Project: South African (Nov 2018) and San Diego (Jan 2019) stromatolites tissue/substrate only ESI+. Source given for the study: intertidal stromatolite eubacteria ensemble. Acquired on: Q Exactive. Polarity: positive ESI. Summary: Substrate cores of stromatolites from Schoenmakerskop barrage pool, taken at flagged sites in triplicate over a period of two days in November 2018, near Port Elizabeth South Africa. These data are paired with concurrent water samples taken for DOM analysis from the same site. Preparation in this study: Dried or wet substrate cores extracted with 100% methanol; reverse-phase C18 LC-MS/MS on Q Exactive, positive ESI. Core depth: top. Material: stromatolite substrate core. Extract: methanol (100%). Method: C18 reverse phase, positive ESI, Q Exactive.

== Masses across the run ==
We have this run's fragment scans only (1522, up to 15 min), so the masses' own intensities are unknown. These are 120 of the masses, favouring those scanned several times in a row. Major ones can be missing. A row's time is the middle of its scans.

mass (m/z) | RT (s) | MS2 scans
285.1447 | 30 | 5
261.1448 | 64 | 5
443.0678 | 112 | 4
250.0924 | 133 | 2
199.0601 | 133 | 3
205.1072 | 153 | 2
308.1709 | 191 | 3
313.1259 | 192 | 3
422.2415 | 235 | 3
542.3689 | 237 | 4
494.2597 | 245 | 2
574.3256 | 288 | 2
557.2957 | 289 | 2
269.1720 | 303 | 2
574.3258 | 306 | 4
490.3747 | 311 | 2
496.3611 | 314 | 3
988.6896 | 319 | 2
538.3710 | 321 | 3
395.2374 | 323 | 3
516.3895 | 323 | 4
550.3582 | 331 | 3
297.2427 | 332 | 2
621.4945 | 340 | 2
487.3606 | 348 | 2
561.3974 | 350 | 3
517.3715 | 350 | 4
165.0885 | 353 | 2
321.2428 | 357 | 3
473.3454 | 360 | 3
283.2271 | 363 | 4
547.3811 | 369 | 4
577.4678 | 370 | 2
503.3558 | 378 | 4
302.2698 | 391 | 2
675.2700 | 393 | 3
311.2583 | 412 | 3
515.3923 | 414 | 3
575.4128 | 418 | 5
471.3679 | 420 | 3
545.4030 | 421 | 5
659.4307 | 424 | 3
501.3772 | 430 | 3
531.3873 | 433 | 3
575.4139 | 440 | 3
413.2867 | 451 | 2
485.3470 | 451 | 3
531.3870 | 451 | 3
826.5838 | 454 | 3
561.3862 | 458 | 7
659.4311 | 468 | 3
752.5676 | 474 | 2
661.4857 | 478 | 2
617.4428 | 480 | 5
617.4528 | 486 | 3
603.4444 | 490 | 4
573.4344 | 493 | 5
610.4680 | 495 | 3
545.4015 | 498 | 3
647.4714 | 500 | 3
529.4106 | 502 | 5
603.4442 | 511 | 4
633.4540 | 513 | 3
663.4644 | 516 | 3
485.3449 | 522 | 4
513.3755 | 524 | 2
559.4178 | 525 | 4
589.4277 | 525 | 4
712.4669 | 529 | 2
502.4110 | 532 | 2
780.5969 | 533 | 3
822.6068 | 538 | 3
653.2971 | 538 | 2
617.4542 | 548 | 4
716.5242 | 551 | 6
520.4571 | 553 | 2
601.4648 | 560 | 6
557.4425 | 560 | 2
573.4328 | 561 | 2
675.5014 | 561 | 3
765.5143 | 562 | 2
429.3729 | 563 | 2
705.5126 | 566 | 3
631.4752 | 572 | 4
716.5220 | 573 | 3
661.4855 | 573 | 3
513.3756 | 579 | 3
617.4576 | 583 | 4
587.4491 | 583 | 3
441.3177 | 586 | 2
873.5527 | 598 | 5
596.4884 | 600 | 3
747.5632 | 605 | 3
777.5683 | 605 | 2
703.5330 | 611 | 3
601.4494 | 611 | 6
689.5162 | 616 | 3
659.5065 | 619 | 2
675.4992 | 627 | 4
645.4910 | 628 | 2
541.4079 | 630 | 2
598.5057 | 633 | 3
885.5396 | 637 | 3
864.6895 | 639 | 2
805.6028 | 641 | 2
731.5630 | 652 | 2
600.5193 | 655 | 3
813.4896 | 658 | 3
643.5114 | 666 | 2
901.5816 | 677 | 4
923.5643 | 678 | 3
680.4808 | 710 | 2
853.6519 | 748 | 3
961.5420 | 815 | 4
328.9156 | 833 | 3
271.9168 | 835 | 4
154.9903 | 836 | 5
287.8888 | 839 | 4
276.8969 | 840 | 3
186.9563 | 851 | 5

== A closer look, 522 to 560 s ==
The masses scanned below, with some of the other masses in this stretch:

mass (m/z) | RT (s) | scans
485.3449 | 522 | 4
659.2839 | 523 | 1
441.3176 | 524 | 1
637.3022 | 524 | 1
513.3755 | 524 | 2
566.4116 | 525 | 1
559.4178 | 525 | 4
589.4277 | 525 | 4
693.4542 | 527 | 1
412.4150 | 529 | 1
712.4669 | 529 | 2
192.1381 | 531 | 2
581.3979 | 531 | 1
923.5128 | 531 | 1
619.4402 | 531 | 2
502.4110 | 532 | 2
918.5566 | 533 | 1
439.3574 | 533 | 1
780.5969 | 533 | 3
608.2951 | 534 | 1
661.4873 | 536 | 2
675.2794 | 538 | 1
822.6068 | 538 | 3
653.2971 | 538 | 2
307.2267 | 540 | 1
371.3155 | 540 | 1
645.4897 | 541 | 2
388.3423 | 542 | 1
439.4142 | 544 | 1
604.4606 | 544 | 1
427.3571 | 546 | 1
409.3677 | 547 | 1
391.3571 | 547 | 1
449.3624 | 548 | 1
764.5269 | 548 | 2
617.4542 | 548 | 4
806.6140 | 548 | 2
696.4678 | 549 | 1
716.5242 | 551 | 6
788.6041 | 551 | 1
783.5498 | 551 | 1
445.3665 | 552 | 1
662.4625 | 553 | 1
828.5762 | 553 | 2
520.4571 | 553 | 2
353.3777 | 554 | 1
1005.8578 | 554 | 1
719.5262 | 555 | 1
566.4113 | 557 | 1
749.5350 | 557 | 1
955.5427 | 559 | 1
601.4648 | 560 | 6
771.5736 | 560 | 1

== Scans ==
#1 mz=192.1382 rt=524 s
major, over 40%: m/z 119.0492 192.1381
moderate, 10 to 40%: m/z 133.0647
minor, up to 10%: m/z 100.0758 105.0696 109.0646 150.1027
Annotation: The ion is C12H18NO+. Likely class: Benzene and substituted derivatives.
Fragment ions: 100.0758 C5H10NO+ (loss of C7H8); 119.0492 C8H7O+ (loss of C4H11N); 133.0647 C9H9O+ (loss of C3H9N); 192.1381 precursor

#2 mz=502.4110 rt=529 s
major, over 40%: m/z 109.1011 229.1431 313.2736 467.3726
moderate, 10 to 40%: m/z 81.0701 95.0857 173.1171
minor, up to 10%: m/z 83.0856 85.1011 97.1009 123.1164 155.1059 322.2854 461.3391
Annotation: The ion is C28H56NO6+.
Fragment ions: 81.0701 C6H9+; 83.0856 C6H11+; 85.1011 C6H13+; 95.0857 C7H11+; 97.1009 C7H13+; 109.1011 C8H13+; 123.1164 C9H15+; 155.1059 C9H15O2+; 173.1171 C9H17O3+; 229.1431 C12H21O4+; 313.2736 C19H37O3+ (loss of C9H19NO3); 467.3726 C28H51O5+ (loss of H2O + NH3)

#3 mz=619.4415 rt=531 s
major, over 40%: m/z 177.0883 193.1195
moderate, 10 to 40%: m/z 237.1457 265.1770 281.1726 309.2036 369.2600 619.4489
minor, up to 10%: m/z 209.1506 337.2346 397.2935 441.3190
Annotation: Formula candidates: C31H64NaO10+, score 0.17. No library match.

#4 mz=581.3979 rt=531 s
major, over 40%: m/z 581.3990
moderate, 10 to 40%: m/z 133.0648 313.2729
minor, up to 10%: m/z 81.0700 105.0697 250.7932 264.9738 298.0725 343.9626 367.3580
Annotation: Fragments with one fitting formula: 105.0697 C8H9+, 81.0700 C6H9+. No formula scored well. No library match.

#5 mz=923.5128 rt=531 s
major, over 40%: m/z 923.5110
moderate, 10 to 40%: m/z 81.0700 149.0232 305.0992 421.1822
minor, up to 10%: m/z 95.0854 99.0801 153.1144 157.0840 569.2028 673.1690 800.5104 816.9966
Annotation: Fragments with one fitting formula: 95.0854 C7H11+, 81.0700 C6H9+. No formula scored well. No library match.

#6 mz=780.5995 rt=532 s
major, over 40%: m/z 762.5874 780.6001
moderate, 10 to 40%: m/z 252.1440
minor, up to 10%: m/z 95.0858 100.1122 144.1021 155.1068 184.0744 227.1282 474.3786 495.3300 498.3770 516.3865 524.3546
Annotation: Losses from the precursor: H2O to 762.5874. Fragments with one fitting formula: 155.1068 C9H15O2+, 144.1021 C7H14NO2+, 100.1122 C6H14N+. No formula scored well. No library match.

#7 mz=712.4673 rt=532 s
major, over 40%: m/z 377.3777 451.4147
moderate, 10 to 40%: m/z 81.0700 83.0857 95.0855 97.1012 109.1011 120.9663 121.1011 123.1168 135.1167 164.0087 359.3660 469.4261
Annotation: Fragments with one fitting formula: 135.1167 C10H15+, 123.1168 C9H15+, 121.1011 C9H13+, 109.1011 C8H13+, 97.1012 C7H13+, 95.0855 C7H11+, 83.0857 C6H11+, 81.0700 C6H9+. No formula scored well. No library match.

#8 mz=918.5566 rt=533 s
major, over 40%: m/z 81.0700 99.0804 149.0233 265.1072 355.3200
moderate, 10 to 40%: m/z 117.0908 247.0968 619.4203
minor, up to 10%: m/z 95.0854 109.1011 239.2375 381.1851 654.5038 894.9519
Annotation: Fragments with one fitting formula: 109.1011 C8H13+, 95.0854 C7H11+, 81.0700 C6H9+. No formula scored well. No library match.

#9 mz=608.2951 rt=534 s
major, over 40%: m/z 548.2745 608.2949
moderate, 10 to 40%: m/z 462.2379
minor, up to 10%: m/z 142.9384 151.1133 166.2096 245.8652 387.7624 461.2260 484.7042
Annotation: Best ion formula, uncertain: C31H43N3NaO8+.
Fragment ions: 548.2745 C29H39N3NaO6+ (loss of C2H4O2); 608.2949 precursor

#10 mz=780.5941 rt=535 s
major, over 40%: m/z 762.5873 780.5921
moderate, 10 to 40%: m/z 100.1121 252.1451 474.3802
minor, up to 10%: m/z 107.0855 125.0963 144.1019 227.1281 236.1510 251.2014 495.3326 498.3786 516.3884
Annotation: Fragments with one fitting formula: 125.0963 C8H13O+, 100.1121 C6H14N+. No formula scored well. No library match.

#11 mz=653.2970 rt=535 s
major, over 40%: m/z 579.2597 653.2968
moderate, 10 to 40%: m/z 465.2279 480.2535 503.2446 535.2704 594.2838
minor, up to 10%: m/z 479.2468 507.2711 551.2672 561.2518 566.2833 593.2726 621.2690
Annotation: Ion C37H41N4O7+, likely [M+H]+ of C37H40N4O7; structure open. Likely class: Tetrapyrroles and derivatives.
Fragment ions: 480.2535 C32H34NO3+ (loss of C5H7N3O4); 551.2672 C33H35N4O4+ (loss of C4H6O3); 579.2597 C34H35N4O5+ (loss of C3H6O2); 621.2690 C36H37N4O6+ (loss of CH4O); 653.2968 precursor
Chance of each structure for C37H40N4O7 [M+H]+: C=Cc1c(C)c2cc3nc(c4c5nc(cc6[nH]c(cc1[nH]2)c(C)c6CC)C(C)=C5C(=O)OC4(OC)C(=O)OC)C(CCC(=O)OC)C3C (0.27); C=Cc1c2[nH]c(c1C)C=C1N=C(C(=C(O)C(=O)OC)C3=NC(=CC4=NC(=C2)C(C)=C4CC)C(C)=C3C(=O)OC)C(CCC(=O)OC)C1C (0.24); CCC1=C(C=O)c2cc3[nH]c(cc4nc(c5c6[nH]c(cc1n2)c(C)c6C(=O)C5(OC)C(=O)OC)C(CCC(=O)OC)C4C)c(C)c3CC (in silico) (0.03); none of these (0.46)

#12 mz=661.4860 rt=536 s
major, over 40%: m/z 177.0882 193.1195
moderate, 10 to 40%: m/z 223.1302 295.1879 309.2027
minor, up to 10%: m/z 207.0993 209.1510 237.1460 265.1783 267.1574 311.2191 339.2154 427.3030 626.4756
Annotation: Formula candidates: C34H70NaO10+, score 0.14. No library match.

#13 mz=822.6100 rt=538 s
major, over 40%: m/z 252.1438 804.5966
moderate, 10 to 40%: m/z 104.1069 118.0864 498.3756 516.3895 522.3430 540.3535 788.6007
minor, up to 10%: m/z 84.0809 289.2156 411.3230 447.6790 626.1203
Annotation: Losses from the precursor: H2O to 804.5966. Fragments with one fitting formula: 118.0864 C5H12NO2+, 104.1069 C5H14NO+, 84.0809 C5H10N+. Commonly read as 104.1069 (choline), though other structures fit. No formula scored well. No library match.

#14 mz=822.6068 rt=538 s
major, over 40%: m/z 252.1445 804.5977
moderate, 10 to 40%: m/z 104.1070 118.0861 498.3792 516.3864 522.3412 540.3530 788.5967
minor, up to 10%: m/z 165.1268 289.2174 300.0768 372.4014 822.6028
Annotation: Losses from the precursor: H2O to 804.5977. Fragments with one fitting formula: 118.0861 C5H12NO2+, 104.1070 C5H14NO+. No formula scored well. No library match.

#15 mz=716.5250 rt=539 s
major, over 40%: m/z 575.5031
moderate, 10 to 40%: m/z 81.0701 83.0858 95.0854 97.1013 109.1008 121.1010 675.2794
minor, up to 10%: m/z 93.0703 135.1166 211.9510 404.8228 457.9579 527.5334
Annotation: [M+H]+ of PE 34:2, C39H74NO8P (rule-based lipid annotation).
Fragment ions: 81.0701 C6H9+; 83.0858 C6H11+; 93.0703 C7H9+; 95.0854 C7H11+; 97.1013 C7H13+; 109.1008 C8H13+; 121.1010 C9H13+; 135.1166 C10H15+; 575.5031 C37H67O4+ (loss of C2H8NO4P)

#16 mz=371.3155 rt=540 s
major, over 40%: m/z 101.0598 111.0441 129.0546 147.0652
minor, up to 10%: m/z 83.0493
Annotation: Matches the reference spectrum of Di(2-ethylhexyl) adipate. Formula C22H42O4, ion [M+H]+, structure CCCCC(CC)COC(=O)CCCCC(=O)OCC(CC)CCCC.
Fragment ions: 83.0493 C5H7O+; 101.0598 C5H9O2+; 111.0441 C6H7O2+; 129.0546 C6H9O3+; 147.0652 C6H11O4+

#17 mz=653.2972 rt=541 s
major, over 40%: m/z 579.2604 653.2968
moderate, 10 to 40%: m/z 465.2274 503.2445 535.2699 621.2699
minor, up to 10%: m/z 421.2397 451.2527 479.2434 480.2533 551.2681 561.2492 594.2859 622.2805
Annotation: Ion C37H41N4O7+, likely [M+H]+ of C37H40N4O7; structure open. Likely class: Tetrapyrroles and derivatives.
Fragment ions: 480.2533 C32H34NO3+ (loss of C5H7N3O4); 551.2681 C33H35N4O4+ (loss of C4H6O3); 561.2492 C34H33N4O4+ (loss of C3H8O3); 579.2604 C34H35N4O5+ (loss of C3H6O2); 621.2699 C36H37N4O6+ (loss of CH4O); 653.2968 precursor
Chance of each structure for C37H40N4O7 [M+H]+: C=Cc1c(C)c2cc3nc(c4c5nc(cc6[nH]c(cc1[nH]2)c(C)c6CC)C(C)=C5C(=O)OC4(OC)C(=O)OC)C(CCC(=O)OC)C3C (0.26); C=Cc1c2[nH]c(c1C)C=C1N=C(C(=C(O)C(=O)OC)C3=NC(=CC4=NC(=C2)C(C)=C4CC)C(C)=C3C(=O)OC)C(CCC(=O)OC)C1C (0.24); CCC1=C(C=O)c2cc3[nH]c(cc4nc(c5c6[nH]c(cc1n2)c(C)c6C(=O)C5(OC)C(=O)OC)C(CCC(=O)OC)C4C)c(C)c3CC (in silico) (0.03); none of these (0.47)

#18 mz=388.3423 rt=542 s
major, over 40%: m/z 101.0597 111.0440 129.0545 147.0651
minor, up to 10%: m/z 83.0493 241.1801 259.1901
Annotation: Appears at about the same time as scan 16, and together they fit one molecule, C22H42O4, as [M+H]+ there and [M+NH4]+ here. The ion is then C22H46NO4+.
Fragment ions: 83.0493 C5H7O+; 101.0597 C5H9O2+; 111.0440 C6H7O2+; 129.0545 C6H9O3+; 147.0651 C6H11O4+; 259.1901 C14H27O4+ (loss of C8H19N)

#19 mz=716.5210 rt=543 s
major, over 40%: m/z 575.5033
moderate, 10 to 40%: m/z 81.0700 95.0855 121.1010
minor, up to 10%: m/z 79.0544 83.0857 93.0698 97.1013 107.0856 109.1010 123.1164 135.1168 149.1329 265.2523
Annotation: [M+H]+ of PE 34:2, C39H74NO8P (rule-based lipid annotation).
Fragment ions: 81.0700 C6H9+; 83.0857 C6H11+; 93.0698 C7H9+; 95.0855 C7H11+; 97.1013 C7H13+; 107.0856 C8H11+; 109.1010 C8H13+; 121.1010 C9H13+; 135.1168 C10H15+; 149.1329 C11H17+; 575.5033 C37H67O4+ (loss of C2H8NO4P)

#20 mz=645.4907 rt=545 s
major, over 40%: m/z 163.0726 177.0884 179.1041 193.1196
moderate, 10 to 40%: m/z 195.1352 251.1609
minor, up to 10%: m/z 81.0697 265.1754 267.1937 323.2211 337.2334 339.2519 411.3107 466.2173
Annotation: Best ion formula, uncertain: C35H69N2O6S+. This ion alone may not settle the call.

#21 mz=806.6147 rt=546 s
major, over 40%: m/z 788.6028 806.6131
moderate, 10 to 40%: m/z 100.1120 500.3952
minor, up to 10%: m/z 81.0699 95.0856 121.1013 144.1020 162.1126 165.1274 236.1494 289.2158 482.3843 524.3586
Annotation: Losses from the precursor: H2O to 788.6028. Fragments with one fitting formula: 144.1020 C7H14NO2+, 100.1120 C6H14N+. No formula scored well. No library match.

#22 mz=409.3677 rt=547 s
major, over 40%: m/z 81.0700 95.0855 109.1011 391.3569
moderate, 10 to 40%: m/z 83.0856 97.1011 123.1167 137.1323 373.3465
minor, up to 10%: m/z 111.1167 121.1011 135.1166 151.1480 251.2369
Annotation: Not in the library, but it fragments like FA 22:1 offset by +70.0419 = +C4H6O. Formula C26H48O3, [M+H]+. The link is tentative.
Fragment ions: 81.0700 C6H9+; 83.0856 C6H11+; 95.0855 C7H11+; 97.1011 C7H13+; 109.1011 C8H13+; 111.1167 C8H15+; 121.1011 C9H13+; 123.1167 C9H15+; 135.1166 C10H15+; 137.1323 C10H17+; 151.1480 C11H19+; 373.3465 C26H45O+ (loss of 2 H2O); 391.3569 C26H47O2+ (loss of H2O)

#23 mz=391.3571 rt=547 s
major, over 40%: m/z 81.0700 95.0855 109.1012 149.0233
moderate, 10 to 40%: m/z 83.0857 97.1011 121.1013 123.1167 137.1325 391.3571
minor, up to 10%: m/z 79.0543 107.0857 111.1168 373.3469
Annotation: Elutes with scan 22, and the two masses fit one molecule, C26H48O3, as [M+H]+ there and [M+H-H2O]+ here. That would make the ion C26H47O2+.
Fragment ions: 79.0543 C6H7+; 81.0700 C6H9+; 83.0857 C6H11+; 95.0855 C7H11+; 97.1011 C7H13+; 107.0857 C8H11+; 109.1012 C8H13+; 111.1168 C8H15+; 121.1013 C9H13+; 123.1167 C9H15+; 137.1325 C10H17+; 373.3469 C26H45O+ (loss of H2O); 391.3571 precursor

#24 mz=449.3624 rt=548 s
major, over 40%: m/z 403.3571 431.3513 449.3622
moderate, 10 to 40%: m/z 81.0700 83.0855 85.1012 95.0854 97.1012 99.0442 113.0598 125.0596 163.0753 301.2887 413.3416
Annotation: The ion is C28H49O4+.
Fragment ions: 81.0700 C6H9+; 83.0855 C6H11+; 85.1012 C6H13+; 95.0854 C7H11+; 97.1012 C7H13+; 99.0442 C5H7O2+; 113.0598 C6H9O2+; 125.0596 C7H9O2+; 163.0753 C10H11O2+; 301.2887 C22H37+ (loss of C6H12O4); 403.3571 C27H47O2+ (loss of CH2O2); 413.3416 C28H45O2+ (loss of 2 H2O); 431.3513 C28H47O3+ (loss of H2O); 449.3622 precursor

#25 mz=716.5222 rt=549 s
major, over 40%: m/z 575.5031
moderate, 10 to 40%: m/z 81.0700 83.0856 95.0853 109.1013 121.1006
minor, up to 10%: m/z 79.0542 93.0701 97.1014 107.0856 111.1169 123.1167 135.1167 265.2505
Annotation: Fragments are those of a phosphatidylethanolamine. Mass fits PE 34:2, C39H74NO8P, as [M+H]+.
Fragment ions: 79.0542 C6H7+; 81.0700 C6H9+; 83.0856 C6H11+; 93.0701 C7H9+; 95.0853 C7H11+; 97.1014 C7H13+; 107.0856 C8H11+; 109.1013 C8H13+; 111.1169 C8H15+; 121.1006 C9H13+; 123.1167 C9H15+; 135.1167 C10H15+; 575.5031 C37H67O4+ (loss of C2H8NO4P)

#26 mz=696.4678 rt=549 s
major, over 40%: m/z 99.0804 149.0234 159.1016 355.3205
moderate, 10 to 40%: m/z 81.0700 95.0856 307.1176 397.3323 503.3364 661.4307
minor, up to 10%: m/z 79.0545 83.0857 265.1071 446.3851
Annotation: Best ion formula, uncertain: C38H66NO10+.
Fragment ions: 79.0545 C6H7+; 81.0700 C6H9+; 83.0857 C6H11+; 95.0856 C7H11+; 99.0804 C6H11O+; 149.0234 C8H5O3+; 159.1016 C8H15O3+; 265.1071 C14H17O5+; 307.1176 C16H19O6+; 355.3205 C22H43O3+; 397.3323 C24H45O4+; 446.3851 C25H52NO5+; 503.3364 C30H47O6+ (loss of C8H19NO4); 661.4307 C38H61O9+ (loss of H2O + NH3)

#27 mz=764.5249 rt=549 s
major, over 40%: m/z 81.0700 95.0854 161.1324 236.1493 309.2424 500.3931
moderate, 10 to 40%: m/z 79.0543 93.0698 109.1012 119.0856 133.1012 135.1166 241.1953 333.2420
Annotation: Fragments with one fitting formula: 161.1324 C12H17+, 135.1166 C10H15+, 133.1012 C10H13+, 119.0856 C9H11+, 109.1012 C8H13+, 95.0854 C7H11+, 93.0698 C7H9+, 81.0700 C6H9+, 79.0543 C6H7+. No formula scored well. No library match.

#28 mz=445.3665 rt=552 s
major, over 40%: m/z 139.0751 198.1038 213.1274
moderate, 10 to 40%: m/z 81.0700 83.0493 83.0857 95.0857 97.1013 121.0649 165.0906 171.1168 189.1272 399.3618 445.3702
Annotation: The ion is C29H49O3+.
Fragment ions: 81.0700 C6H9+; 83.0493 C5H7O+; 83.0857 C6H11+; 95.0857 C7H11+; 97.1013 C7H13+; 121.0649 C8H9O+; 139.0751 C8H11O2+; 165.0906 C10H13O2+; 171.1168 C13H15+; 189.1272 C13H17O+; 198.1038 C14H14O+•; 213.1274 C15H17O+; 399.3618 C28H47O+ (loss of CH2O2); 445.3702 precursor

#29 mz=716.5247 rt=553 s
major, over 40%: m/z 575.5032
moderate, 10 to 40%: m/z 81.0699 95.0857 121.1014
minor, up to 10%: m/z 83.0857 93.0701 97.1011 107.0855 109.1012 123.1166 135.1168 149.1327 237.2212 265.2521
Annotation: phosphatidylethanolamine; PE 34:2; C39H74NO8P; [M+H]+.
Fragment ions: 81.0699 C6H9+; 83.0857 C6H11+; 93.0701 C7H9+; 95.0857 C7H11+; 97.1011 C7H13+; 107.0855 C8H11+; 109.1012 C8H13+; 121.1014 C9H13+; 123.1166 C9H15+; 135.1168 C10H15+; 149.1327 C11H17+; 237.2212 C16H29O+; 265.2521 C18H33O+; 575.5032 C37H67O4+ (loss of C2H8NO4P)

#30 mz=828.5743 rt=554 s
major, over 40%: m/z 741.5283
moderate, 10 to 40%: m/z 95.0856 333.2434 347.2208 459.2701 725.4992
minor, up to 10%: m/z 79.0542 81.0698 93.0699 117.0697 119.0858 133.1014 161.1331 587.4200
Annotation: Fragments with one fitting formula: 161.1331 C12H17+, 133.1014 C10H13+, 119.0858 C9H11+, 117.0697 C9H9+, 95.0856 C7H11+, 93.0699 C7H9+, 81.0698 C6H9+, 79.0542 C6H7+. No formula scored well. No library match.

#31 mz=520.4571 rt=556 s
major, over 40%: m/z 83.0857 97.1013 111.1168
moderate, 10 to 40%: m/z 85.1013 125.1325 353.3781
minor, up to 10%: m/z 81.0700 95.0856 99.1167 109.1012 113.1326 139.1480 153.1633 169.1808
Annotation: Ion C29H62NO6+, likely [M+NH4]+ of C29H58O6; structure open.
Fragment ions: 81.0700 C6H9+; 83.0857 C6H11+; 85.1013 C6H13+; 97.1013 C7H13+; 99.1167 C7H15+; 111.1168 C8H15+; 125.1325 C9H17+; 139.1480 C10H19+; 153.1633 C11H21+; 353.3781 C24H49O+ (loss of C5H13NO5)

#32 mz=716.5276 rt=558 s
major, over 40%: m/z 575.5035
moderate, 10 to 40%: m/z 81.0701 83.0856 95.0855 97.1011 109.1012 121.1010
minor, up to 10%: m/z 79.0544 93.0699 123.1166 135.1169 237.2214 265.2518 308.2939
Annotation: The ion is C39H75NO8P+. Likely class: Glycerophospholipids.
Fragment ions: 79.0544 C6H7+; 81.0701 C6H9+; 83.0856 C6H11+; 93.0699 C7H9+; 95.0855 C7H11+; 97.1011 C7H13+; 109.1012 C8H13+; 121.1010 C9H13+; 123.1166 C9H15+; 135.1169 C10H15+; 265.2518 C18H33O+; 308.2939 C20H38NO+; 575.5035 C37H67O4+ (loss of C2H8NO4P)

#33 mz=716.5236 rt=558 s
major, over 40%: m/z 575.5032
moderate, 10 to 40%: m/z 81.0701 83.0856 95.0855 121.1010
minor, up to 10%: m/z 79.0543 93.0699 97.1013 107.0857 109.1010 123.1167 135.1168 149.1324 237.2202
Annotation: phosphatidylethanolamine; PE 34:2; C39H74NO8P; [M+H]+.
Fragment ions: 79.0543 C6H7+; 81.0701 C6H9+; 83.0856 C6H11+; 93.0699 C7H9+; 95.0855 C7H11+; 97.1013 C7H13+; 109.1010 C8H13+; 121.1010 C9H13+; 123.1167 C9H15+; 135.1168 C10H15+; 149.1324 C11H17+; 575.5032 C37H67O4+ (loss of C2H8NO4P)

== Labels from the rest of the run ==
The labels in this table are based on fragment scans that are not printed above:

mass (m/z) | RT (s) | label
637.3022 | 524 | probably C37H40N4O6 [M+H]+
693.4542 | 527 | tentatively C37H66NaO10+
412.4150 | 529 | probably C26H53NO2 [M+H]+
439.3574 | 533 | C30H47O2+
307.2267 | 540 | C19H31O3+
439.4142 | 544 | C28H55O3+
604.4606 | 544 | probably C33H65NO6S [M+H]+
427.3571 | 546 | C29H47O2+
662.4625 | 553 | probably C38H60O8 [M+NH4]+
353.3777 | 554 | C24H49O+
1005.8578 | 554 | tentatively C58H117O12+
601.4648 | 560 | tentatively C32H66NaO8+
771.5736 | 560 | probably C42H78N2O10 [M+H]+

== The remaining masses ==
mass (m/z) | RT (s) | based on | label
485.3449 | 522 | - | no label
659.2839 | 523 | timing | probably [M+Na]+ of the molecule that gives 637.3022 (C37H40N4O6)
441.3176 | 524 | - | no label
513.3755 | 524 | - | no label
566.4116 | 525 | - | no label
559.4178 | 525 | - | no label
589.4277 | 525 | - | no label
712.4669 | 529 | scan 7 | no label
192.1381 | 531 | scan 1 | C12H18NO+
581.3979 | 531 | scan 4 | no label
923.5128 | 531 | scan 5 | no label
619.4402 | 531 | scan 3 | no label
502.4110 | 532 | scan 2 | C28H56NO6+
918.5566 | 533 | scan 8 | no label
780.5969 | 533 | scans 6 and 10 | no label
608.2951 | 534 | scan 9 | tentatively C31H43N3NaO8+
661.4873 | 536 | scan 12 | no label
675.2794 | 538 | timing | probably [M+Na]+ of the molecule that gives 653.2971 (C37H40N4O7)
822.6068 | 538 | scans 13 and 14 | no label
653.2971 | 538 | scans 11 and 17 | probably C37H40N4O7 [M+H]+
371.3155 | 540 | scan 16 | putatively Di(2-ethylhexyl) adipate, C22H42O4 [M+H]+, usually a lab contaminant
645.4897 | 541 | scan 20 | tentatively C35H69N2O6S+
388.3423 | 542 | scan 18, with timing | probably [M+NH4]+ of the molecule that gives 371.3155 (putatively Di(2-ethylhexyl) adipate), usually a lab contaminant
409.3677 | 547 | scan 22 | probably C26H48O3 [M+H]+
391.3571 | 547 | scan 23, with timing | probably [M+H-H2O]+ of the molecule that gives 409.3677 (C26H48O3)
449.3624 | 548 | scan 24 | C28H49O4+
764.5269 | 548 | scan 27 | no label
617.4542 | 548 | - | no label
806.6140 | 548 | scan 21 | no label
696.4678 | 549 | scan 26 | tentatively C38H66NO10+
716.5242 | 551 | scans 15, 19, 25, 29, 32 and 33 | PE 34:2, C39H74NO8P [M+H]+
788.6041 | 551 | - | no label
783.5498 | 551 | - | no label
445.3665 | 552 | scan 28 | C29H49O3+
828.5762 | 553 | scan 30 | no label
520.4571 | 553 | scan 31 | probably C29H58O6 [M+NH4]+
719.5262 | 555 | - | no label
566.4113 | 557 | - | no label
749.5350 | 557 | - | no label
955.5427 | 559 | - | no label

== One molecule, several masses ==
- At 524 s, 2 masses probably come from one molecule, C37H40N4O6: 637.3022 [M+H]+ and 659.2839 [M+Na]+.
- At 538 s, 2 masses probably come from one molecule, C37H40N4O7: 653.2971 [M+H]+ and 675.2794 [M+Na]+.
- At 540 s, 2 masses probably come from one molecule, putatively Di(2-ethylhexyl) adipate (C22H42O4), usually a lab contaminant: 371.3155 [M+H]+ and 388.3423 [M+NH4]+.
- At 547 s, 2 masses probably come from one molecule, C26H48O3: 409.3677 [M+H]+ and 391.3571 [M+H-H2O]+.